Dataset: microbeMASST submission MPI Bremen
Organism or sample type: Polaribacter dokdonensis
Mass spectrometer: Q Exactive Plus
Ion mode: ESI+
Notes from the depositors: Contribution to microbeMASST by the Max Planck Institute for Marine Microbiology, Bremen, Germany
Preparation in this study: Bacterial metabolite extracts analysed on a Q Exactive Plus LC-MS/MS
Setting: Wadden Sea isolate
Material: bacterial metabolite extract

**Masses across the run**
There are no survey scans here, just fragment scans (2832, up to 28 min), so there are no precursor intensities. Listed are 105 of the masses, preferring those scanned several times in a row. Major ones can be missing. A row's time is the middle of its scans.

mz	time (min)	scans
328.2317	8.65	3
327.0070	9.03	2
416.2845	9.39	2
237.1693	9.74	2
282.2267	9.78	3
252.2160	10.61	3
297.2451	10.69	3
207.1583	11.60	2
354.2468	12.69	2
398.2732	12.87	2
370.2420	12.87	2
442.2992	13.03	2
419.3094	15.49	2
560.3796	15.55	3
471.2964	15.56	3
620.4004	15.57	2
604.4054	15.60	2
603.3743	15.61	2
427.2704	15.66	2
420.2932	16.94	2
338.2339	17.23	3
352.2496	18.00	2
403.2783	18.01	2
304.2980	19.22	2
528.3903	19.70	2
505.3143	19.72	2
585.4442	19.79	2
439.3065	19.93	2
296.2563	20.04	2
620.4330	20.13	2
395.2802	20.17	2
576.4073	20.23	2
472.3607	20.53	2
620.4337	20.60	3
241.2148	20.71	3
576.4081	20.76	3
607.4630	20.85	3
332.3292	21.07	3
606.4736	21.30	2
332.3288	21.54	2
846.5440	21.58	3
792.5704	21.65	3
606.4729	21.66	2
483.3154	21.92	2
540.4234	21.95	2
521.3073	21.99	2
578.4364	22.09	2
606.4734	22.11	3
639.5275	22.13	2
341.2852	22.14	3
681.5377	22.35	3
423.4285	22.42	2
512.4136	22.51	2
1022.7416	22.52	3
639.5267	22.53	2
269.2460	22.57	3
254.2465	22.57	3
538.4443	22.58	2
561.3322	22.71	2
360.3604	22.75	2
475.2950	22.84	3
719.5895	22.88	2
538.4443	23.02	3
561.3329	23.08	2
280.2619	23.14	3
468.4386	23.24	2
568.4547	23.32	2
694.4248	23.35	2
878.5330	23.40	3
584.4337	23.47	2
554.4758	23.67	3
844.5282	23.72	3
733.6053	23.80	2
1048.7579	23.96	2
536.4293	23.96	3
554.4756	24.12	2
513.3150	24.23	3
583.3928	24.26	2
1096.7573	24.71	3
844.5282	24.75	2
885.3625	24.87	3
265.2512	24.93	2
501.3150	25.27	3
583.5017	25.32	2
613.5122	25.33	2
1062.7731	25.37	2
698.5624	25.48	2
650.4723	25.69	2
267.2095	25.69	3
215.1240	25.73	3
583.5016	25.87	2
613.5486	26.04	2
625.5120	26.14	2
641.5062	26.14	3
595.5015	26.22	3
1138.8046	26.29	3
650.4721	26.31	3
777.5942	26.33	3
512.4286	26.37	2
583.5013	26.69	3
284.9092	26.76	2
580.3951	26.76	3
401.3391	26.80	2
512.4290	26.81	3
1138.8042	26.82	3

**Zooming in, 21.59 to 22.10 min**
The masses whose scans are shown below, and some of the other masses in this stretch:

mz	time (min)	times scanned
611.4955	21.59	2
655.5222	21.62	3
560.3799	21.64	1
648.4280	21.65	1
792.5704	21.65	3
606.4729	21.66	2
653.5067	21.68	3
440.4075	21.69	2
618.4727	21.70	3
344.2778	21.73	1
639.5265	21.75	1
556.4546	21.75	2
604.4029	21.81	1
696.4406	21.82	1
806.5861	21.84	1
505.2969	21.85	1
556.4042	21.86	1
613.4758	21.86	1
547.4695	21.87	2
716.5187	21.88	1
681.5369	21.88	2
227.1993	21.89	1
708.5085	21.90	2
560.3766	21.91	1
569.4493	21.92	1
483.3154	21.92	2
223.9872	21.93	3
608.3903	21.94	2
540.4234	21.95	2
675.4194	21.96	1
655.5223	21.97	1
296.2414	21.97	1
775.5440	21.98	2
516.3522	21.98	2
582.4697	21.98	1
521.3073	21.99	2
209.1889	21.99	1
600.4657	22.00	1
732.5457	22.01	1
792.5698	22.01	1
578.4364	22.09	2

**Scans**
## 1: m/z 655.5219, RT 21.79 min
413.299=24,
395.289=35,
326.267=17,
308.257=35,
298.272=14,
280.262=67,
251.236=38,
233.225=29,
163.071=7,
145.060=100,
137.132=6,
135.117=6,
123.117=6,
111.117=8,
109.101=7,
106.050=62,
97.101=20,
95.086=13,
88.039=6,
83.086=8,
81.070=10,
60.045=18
Ion C37H71N2O7+, likely [M+H]+ of C37H70N2O7; structure open. (p = 1.00).
Assigned peaks: m/z 395.289 C22H39N2O4+; m/z 308.257 C19H34NO2+; m/z 251.236 C17H31O+; m/z 233.225 C17H29+; m/z 163.071 C5H11N2O4+; m/z 145.060 C5H9N2O3+; m/z 137.132 C10H17+; m/z 135.117 C10H15+; m/z 123.117 C9H15+; m/z 111.117 C8H15+; m/z 109.101 C8H13+; m/z 106.050 C3H8NO3+; m/z 97.101 C7H13+; m/z 95.086 C7H11+; m/z 88.039 C3H6NO2+; m/z 83.086 C6H11+; m/z 81.070 C6H9+; m/z 60.045 C2H6NO+

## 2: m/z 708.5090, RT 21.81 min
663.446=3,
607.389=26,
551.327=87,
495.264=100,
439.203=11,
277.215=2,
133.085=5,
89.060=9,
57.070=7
Small ions: 133.085 C6H13O3+, 89.060 C4H9O2+, 57.070 C4H9+.

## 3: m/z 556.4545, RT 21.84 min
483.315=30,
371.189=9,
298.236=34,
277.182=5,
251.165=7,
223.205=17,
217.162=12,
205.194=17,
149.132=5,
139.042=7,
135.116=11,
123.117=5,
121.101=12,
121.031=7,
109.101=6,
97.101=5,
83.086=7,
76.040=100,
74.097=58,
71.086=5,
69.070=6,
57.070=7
Ion C32H62NO6+, likely [M+H]+ of C32H61NO6; structure open. (p = 0.78).
Assigned peaks: m/z 298.236 C17H32NO3+; m/z 223.205 C15H27O+; m/z 205.194 C15H25+; m/z 149.132 C11H17+; m/z 135.116 C10H15+; m/z 123.117 C9H15+; m/z 121.101 C9H13+; m/z 109.101 C8H13+; m/z 97.101 C7H13+; m/z 83.086 C6H11+; m/z 76.040 C2H6NO2+; m/z 74.097 C4H12N+; m/z 71.086 C5H11+; m/z 69.070 C5H9+; m/z 57.070 C4H9+

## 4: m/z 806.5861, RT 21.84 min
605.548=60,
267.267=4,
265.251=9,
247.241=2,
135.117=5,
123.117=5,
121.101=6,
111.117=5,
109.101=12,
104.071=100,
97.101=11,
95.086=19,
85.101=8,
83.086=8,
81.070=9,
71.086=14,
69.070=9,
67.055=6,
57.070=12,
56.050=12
A weak lead: PS 37:0, C43H84NO10P, [M+H]+. (p = 0.54).
Assigned peaks: m/z 605.548 C39H73O4+; m/z 267.267 C18H35O+; m/z 135.117 C10H15+; m/z 123.117 C9H15+; m/z 121.101 C9H13+; m/z 111.117 C8H15+; m/z 109.101 C8H13+; m/z 104.071 C4H10NO2+; m/z 97.101 C7H13+; m/z 95.086 C7H11+; m/z 85.101 C6H13+; m/z 83.086 C6H11+; m/z 81.070 C6H9+; m/z 71.086 C5H11+; m/z 69.070 C5H9+; m/z 67.055 C5H7+; m/z 57.070 C4H9+; m/z 56.050 C3H6N+

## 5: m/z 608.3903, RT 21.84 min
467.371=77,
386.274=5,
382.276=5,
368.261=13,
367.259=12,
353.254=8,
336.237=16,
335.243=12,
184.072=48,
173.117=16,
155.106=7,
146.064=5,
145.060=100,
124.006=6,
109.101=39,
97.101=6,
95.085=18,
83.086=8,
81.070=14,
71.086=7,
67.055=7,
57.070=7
Ion formula C30H59NO9P+; adduct and structure open. (p = 0.99). Class: Glycerophospholipids.
Assigned peaks: m/z 467.371 C28H51O5+; m/z 367.259 C18H40O5P+; m/z 336.237 C16H34NO6+; m/z 335.243 C17H35O6+; m/z 184.072 C5H15NO4P+; m/z 173.117 C9H17O3+; m/z 155.106 C9H15O2+; m/z 109.101 C8H13+; m/z 97.101 C7H13+; m/z 95.085 C7H11+; m/z 83.086 C6H11+; m/z 81.070 C6H9+; m/z 71.086 C5H11+; m/z 67.055 C5H7+; m/z 57.070 C4H9+

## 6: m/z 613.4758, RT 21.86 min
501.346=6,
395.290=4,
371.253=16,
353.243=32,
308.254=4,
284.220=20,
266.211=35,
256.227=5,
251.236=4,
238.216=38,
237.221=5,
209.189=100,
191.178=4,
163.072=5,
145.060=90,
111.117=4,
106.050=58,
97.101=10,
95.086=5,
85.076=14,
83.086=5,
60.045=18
Ion C34H65N2O7+, likely [M+H]+ of C34H64N2O7; structure open. (p = 1.00).
Candidates for C34H64N2O7 [M+H]+, with the chance of each: CCCCCCCCCCCCCCC(=O)OC(CCCCCC)CCCCCCC(=O)NCC(=O)NC(CO)C(=O)O: 0.10; CCCCCCCCCCCC(CC(=O)NCC(=O)NC(CO)C(=O)O)OC(=O)CCCCCCCCCCCC(C)C (in silico): 0.05; none of these: 0.85
Assigned peaks: m/z 371.253 C19H35N2O5+; m/z 353.243 C19H33N2O4+; m/z 266.211 C16H28NO2+; m/z 256.227 C15H30NO2+; m/z 238.216 C15H28NO+; m/z 237.221 C16H29O+; m/z 209.189 C14H25O+; m/z 163.072 C5H11N2O4+; m/z 145.060 C5H9N2O3+; m/z 106.050 C3H8NO3+; m/z 97.101 C7H13+; m/z 95.086 C7H11+; m/z 85.076 C4H9N2+; m/z 83.086 C6H11+; m/z 60.045 C2H6NO+

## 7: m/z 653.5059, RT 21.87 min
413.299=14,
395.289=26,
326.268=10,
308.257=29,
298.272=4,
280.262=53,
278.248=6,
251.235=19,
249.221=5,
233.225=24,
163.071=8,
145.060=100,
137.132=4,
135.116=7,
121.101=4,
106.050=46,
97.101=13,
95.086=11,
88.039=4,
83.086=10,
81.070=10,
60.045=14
Tentatively CCCCCC=CCCCCCCCC(=O)OC(CCCCCCCC)CCCCCCCC(=O)NCC(=O)NC(CO)C(=O)O or a related isomer (C37H68N2O7, [M+H]+). (p = 0.53).
Assigned peaks: m/z 413.299 C22H41N2O5+; m/z 395.289 C22H39N2O4+; m/z 326.268 C19H36NO3+; m/z 308.257 C19H34NO2+; m/z 278.248 C18H32NO+; m/z 249.221 C17H29O+; m/z 233.225 C17H29+; m/z 163.071 C5H11N2O4+; m/z 145.060 C5H9N2O3+; m/z 135.116 C10H15+; m/z 121.101 C9H13+; m/z 106.050 C3H8NO3+; m/z 97.101 C7H13+; m/z 95.086 C7H11+; m/z 88.039 C3H6NO2+; m/z 83.086 C6H11+; m/z 81.070 C6H9+; m/z 60.045 C2H6NO+

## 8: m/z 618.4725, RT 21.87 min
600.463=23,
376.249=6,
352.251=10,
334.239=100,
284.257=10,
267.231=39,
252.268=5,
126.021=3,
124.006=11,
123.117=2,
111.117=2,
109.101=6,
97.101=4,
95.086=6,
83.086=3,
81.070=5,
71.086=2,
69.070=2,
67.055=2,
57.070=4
Ion C34H68NO6S+, likely [M+H]+ of C34H67NO6S; structure open. (p = 0.93). Class: Fatty Acyls.
Candidates for C34H67NO6S [M+H]+, with the chance of each: CC(C)CCCCCCCCCCCC(=O)CC(=O)NC(CS(=O)(=O)O)C(O)CCCCCCCCCCCC(C)C (in silico): 0.10; none of these: 0.90
Assigned peaks: m/z 600.463 C34H66NO5S+ loss of H2O; m/z 352.251 C17H38NO4S+; m/z 334.239 C17H36NO3S+; m/z 284.257 C17H34NO2+; m/z 267.231 C17H31O2+; m/z 252.268 C17H34N+; m/z 124.006 C2H6NO3S+; m/z 109.101 C8H13+; m/z 97.101 C7H13+; m/z 95.086 C7H11+; m/z 81.070 C6H9+

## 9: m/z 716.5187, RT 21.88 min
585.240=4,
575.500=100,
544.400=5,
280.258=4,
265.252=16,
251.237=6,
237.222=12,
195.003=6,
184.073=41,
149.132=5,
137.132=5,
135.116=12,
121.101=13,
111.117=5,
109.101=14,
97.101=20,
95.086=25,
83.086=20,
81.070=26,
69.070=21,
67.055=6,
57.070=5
Ion formula C39H75NO8P+; adduct and structure open. (p = 1.00). Class: Glycerophospholipids.
Assigned peaks: m/z 265.252 C18H33O+; m/z 251.237 C17H31O+; m/z 237.222 C16H29O+; m/z 184.073 C5H15NO4P+; m/z 149.132 C11H17+; m/z 137.132 C10H17+; m/z 135.116 C10H15+; m/z 121.101 C9H13+; m/z 111.117 C8H15+; m/z 109.101 C8H13+; m/z 97.101 C7H13+; m/z 95.086 C7H11+; m/z 83.086 C6H11+; m/z 81.070 C6H9+; m/z 69.070 C5H9+; m/z 67.055 C5H7+; m/z 57.070 C4H9+

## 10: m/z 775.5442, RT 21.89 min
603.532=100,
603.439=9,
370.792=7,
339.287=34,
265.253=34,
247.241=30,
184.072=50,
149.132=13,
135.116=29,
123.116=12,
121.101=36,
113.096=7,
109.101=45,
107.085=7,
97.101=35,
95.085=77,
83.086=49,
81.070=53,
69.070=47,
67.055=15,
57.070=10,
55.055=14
Small ions: 149.132 C11H17+, 135.116 C10H15+, 123.116 C9H15+, 121.101 C9H13+, 109.101 C8H13+, 107.085 C8H11+, 97.101 C7H13+, 95.085 C7H11+, 83.086 C6H11+, 81.070 C6H9+, 69.070 C5H9+, 67.055 C5H7+, 57.070 C4H9+, 55.055 C4H7+.

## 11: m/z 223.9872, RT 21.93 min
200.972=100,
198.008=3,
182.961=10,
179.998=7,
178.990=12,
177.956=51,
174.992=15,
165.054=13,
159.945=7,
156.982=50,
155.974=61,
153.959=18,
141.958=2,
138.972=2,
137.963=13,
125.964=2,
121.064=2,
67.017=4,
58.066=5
Likely inorganic or metal-containing ion. (p = 0.80)

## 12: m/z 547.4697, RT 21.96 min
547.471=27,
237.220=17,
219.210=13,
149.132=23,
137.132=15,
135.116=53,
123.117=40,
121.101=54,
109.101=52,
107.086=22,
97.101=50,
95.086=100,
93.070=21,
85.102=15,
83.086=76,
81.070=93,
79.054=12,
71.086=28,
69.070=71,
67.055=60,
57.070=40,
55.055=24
Ion formula C35H63O4+; adduct and structure open. (p = 0.99).
Assigned peaks: m/z 547.471 C35H63O4+ (precursor); m/z 219.210 C16H27+; m/z 149.132 C11H17+; m/z 137.132 C10H17+; m/z 135.116 C10H15+; m/z 123.117 C9H15+; m/z 121.101 C9H13+; m/z 109.101 C8H13+; m/z 107.086 C8H11+; m/z 97.101 C7H13+; m/z 95.086 C7H11+; m/z 93.070 C7H9+; m/z 85.102 C6H13+; m/z 83.086 C6H11+; m/z 81.070 C6H9+; m/z 79.054 C6H7+; m/z 71.086 C5H11+; m/z 69.070 C5H9+; m/z 67.055 C5H7+; m/z 57.070 C4H9+; m/z 55.055 C4H7+

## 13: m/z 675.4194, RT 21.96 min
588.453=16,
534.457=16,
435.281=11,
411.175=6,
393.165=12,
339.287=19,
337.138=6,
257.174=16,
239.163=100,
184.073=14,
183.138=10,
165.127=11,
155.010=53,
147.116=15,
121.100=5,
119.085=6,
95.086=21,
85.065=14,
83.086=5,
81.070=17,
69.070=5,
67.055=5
Small ions: 165.127 C11H17O+, 147.116 C11H15+, 119.085 C9H11+, 95.086 C7H11+, 85.065 C5H9O+, 81.070 C6H9+, 67.055 C5H7+.

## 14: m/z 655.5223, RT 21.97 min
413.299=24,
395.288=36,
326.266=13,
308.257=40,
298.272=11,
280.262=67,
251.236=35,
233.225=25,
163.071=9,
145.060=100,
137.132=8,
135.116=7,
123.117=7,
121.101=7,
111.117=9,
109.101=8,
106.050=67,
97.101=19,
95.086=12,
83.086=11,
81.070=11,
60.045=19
Ion C37H71N2O7+, likely [M+H]+ of C37H70N2O7; structure open. (p = 1.00).
Assigned peaks: m/z 413.299 C22H41N2O5+; m/z 251.236 C17H31O+; m/z 233.225 C17H29+; m/z 163.071 C5H11N2O4+; m/z 145.060 C5H9N2O3+; m/z 137.132 C10H17+; m/z 135.116 C10H15+; m/z 123.117 C9H15+; m/z 121.101 C9H13+; m/z 111.117 C8H15+; m/z 109.101 C8H13+; m/z 106.050 C3H8NO3+; m/z 97.101 C7H13+; m/z 95.086 C7H11+; m/z 83.086 C6H11+; m/z 81.070 C6H9+; m/z 60.045 C2H6NO+

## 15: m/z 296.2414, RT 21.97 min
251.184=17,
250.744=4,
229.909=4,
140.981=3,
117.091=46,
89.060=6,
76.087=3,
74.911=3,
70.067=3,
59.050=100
Ion C14H34NO5+, likely [M+NH4]+ of C14H30O5; structure open. (p = 0.70).
Candidates for C14H30O5 [M+NH4]+, with the chance of each: CCOCC(C)OCC(C)OCC(C)OCC(C)O: 0.27; 2-[2-[2-(2-ethoxypropoxy)propoxy]propoxy]propan-1-ol, CCOC(C)COC(C)COC(C)COC(C)CO: 0.08; CCOCCCOCCCOCCCOCCCO (in silico): 0.03; none of these: 0.62
Assigned peaks: m/z 251.184 C12H27O5+ loss of C2H7N; m/z 117.091 C6H13O2+; m/z 89.060 C4H9O2+; m/z 59.050 C3H7O+

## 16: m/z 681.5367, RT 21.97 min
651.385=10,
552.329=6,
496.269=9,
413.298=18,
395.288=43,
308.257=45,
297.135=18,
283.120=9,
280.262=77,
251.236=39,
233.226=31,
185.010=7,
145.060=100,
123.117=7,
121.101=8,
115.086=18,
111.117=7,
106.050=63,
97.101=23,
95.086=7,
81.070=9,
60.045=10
Ion C39H73N2O7+, likely [M+H]+ of C39H72N2O7; structure open. (p = 0.99).
Candidates for C39H72N2O7 [M+H]+, with the chance of each: CCCCCCCC=CCCCCCCCC(=O)OC(CCCCCCCC)CCCCCCCC(=O)NCC(=O)NC(CO)C(=O)O: 0.44; none of these: 0.56
Assigned peaks: m/z 297.135 C18H19NO3+•; m/z 251.236 C17H31O+; m/z 233.226 C17H29+; m/z 145.060 C5H9N2O3+; m/z 123.117 C9H15+; m/z 121.101 C9H13+; m/z 115.086 C5H11N2O+; m/z 111.117 C8H15+; m/z 106.050 C3H8NO3+; m/z 97.101 C7H13+; m/z 95.086 C7H11+; m/z 81.070 C6H9+; m/z 60.045 C2H6NO+

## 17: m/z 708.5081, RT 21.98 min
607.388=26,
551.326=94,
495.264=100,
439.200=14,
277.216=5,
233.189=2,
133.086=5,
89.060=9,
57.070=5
Small ions: 133.086 C6H13O3+, 89.060 C4H9O2+.

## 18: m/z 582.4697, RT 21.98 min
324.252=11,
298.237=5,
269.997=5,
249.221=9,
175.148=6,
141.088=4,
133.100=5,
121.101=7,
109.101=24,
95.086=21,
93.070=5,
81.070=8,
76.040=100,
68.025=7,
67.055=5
Ion formula probably C34H64NO6+. (p = 0.76).
Assigned peaks: m/z 324.252 C19H34NO3+; m/z 298.237 C17H32NO3+; m/z 249.221 C17H29O+; m/z 175.148 C13H19+; m/z 121.101 C9H13+; m/z 109.101 C8H13+; m/z 95.086 C7H11+; m/z 93.070 C7H9+; m/z 81.070 C6H9+; m/z 76.040 C2H6NO2+; m/z 67.055 C5H7+

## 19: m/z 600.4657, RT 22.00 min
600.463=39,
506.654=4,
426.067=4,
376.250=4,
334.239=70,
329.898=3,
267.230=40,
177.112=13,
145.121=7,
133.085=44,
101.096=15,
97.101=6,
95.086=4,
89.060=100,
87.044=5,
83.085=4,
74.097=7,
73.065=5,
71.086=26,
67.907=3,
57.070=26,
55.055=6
Tentatively Polidocanol, CCCCCCCCCCCCOCCOCCOCCOCCOCCOCCOCCOCCOCCO or a related isomer (C30H62O10, [M+NH4]+). (p = 0.51).
Candidates for C30H62O10 [M+NH4]+, with the chance of each: Polidocanol, CCCCCCCCCCCCOCCOCCOCCOCCOCCOCCOCCOCCOCCO: 0.23; none of these: 0.77
Assigned peaks: m/z 600.463 C30H66NO10+ (precursor); m/z 177.112 C8H17O4+; m/z 145.121 C8H17O2+; m/z 133.085 C6H13O3+; m/z 101.096 C6H13O+; m/z 97.101 C7H13+; m/z 89.060 C4H9O2+; m/z 87.044 C4H7O2+; m/z 83.085 C6H11+; m/z 73.065 C4H9O+; m/z 71.086 C5H11+; m/z 57.070 C4H9+; m/z 55.055 C4H7+

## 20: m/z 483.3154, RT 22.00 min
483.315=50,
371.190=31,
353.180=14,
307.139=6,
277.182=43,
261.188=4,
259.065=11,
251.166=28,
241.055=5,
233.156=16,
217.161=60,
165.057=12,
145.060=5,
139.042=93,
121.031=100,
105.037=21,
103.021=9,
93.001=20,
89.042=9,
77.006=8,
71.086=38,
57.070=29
Ion formula probably C24H51O5S2+. (p = 0.56).
Candidates for C24H50O5S2 [M+H]+, with the chance of each: CCCCC(CC)COCCS(=O)CCOCCS(=O)CCOCC(CC)CCCC (in silico): 0.09; CCCCCCCCOCCS(=O)CCOCCS(=O)CCOCCCCCCCC (in silico): 0.03; none of these: 0.88
Assigned peaks: m/z 483.315 C24H51O5S2+ (precursor); m/z 277.182 C14H29O3S+; m/z 251.166 C12H27O3S+; m/z 241.055 C8H17O4S2+; m/z 233.156 C12H25O2S+; m/z 217.161 C12H25OS+; m/z 165.057 C6H13O3S+; m/z 139.042 C4H11O3S+; m/z 121.031 C4H9O2S+; m/z 105.037 C4H9OS+; m/z 103.021 C4H7OS+; m/z 93.001 C2H5O2S+; m/z 89.042 C4H9S+; m/z 77.006 C2H5OS+; m/z 71.086 C5H11+; m/z 57.070 C4H9+

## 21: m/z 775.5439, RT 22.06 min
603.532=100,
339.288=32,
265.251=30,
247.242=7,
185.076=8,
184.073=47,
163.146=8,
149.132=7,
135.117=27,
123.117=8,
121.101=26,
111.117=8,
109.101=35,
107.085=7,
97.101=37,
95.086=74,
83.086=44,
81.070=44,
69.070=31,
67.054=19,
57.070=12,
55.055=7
Small ions: 149.132 C11H17+, 135.117 C10H15+, 123.117 C9H15+, 121.101 C9H13+, 111.117 C8H15+, 109.101 C8H13+, 107.085 C8H11+, 97.101 C7H13+, 95.086 C7H11+, 83.086 C6H11+, 81.070 C6H9+, 69.070 C5H9+, 67.054 C5H7+, 57.070 C4H9+, 55.055 C4H7+.

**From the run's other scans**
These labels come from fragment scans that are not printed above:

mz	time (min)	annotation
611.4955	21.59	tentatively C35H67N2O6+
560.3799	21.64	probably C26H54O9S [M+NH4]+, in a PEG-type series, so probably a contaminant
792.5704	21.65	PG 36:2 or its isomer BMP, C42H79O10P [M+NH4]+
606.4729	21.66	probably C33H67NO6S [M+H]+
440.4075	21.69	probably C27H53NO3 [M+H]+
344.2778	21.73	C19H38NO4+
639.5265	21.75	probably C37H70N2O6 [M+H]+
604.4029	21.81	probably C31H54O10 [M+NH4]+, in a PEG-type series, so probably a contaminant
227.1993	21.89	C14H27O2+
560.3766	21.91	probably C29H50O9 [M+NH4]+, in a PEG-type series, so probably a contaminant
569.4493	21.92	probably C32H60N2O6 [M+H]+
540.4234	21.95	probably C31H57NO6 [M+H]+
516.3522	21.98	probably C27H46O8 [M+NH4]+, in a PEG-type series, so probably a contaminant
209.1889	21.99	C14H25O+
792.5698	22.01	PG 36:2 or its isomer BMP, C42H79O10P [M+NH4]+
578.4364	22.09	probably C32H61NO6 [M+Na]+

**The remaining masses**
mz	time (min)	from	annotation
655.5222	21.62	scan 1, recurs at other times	probably C37H70N2O7 [M+H]+ (perhaps background, or a peak's tail)
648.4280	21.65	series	likely a PEG-type polymer or detergent, in a series 44.026 Da apart in neutral mass
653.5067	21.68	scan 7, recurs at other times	tentatively CCCCCC=CCCCCCCCC(=O)OC(CCCCCCCC)CCCCCCCC(=O)NCC(=O)NC(CO)C(=O)O or an isomer, C37H68N2O7 [M+H]+ (perhaps background, or a peak's tail)
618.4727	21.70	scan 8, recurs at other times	probably C34H67NO6S [M+H]+ (perhaps background, or a peak's tail)
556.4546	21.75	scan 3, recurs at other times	probably C32H61NO6 [M+H]+ (perhaps background, or a peak's tail)
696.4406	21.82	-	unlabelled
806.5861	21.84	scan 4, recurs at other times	tentatively PS 37:0, C43H84NO10P [M+H]+ (perhaps background, or a peak's tail)
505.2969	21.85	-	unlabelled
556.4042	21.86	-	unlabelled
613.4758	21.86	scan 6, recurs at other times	probably C34H64N2O7 [M+H]+ (perhaps background, or a peak's tail)
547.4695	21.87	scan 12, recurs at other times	C35H63O4+ (perhaps background, or a peak's tail)
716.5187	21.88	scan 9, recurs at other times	C39H75NO8P+ (perhaps background, or a peak's tail)
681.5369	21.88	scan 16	probably C39H72N2O7 [M+H]+
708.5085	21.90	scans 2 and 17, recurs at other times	unlabelled (perhaps background, or a peak's tail)
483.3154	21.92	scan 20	tentatively C24H51O5S2+
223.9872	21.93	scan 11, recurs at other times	probably an inorganic or metal-containing ion (perhaps background, or a peak's tail)
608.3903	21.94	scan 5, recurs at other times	C30H59NO9P+ (perhaps background, or a peak's tail)
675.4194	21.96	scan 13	unlabelled
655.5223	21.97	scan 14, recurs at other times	probably C37H70N2O7 [M+H]+ (perhaps background, or a peak's tail)
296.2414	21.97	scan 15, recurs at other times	probably C14H30O5 [M+NH4]+ (perhaps background, or a peak's tail)
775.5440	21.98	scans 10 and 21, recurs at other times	unlabelled (perhaps background, or a peak's tail)
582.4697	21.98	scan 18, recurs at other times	tentatively C34H64NO6+ (perhaps background, or a peak's tail)
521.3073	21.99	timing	probably [M+Na]+ of the molecule that gives 516.3522 (C27H46O8), in a PEG-type series, so probably a contaminant
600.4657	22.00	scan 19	tentatively Polidocanol or an isomer, C30H62O10 [M+NH4]+, usually a lab contaminant
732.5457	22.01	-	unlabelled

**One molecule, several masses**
- At 21.98 min, 2 masses probably come from one molecule, C27H46O8, in a PEG-type series, so probably a contaminant: 516.3522 [M+NH4]+ and 521.3073 [M+Na]+.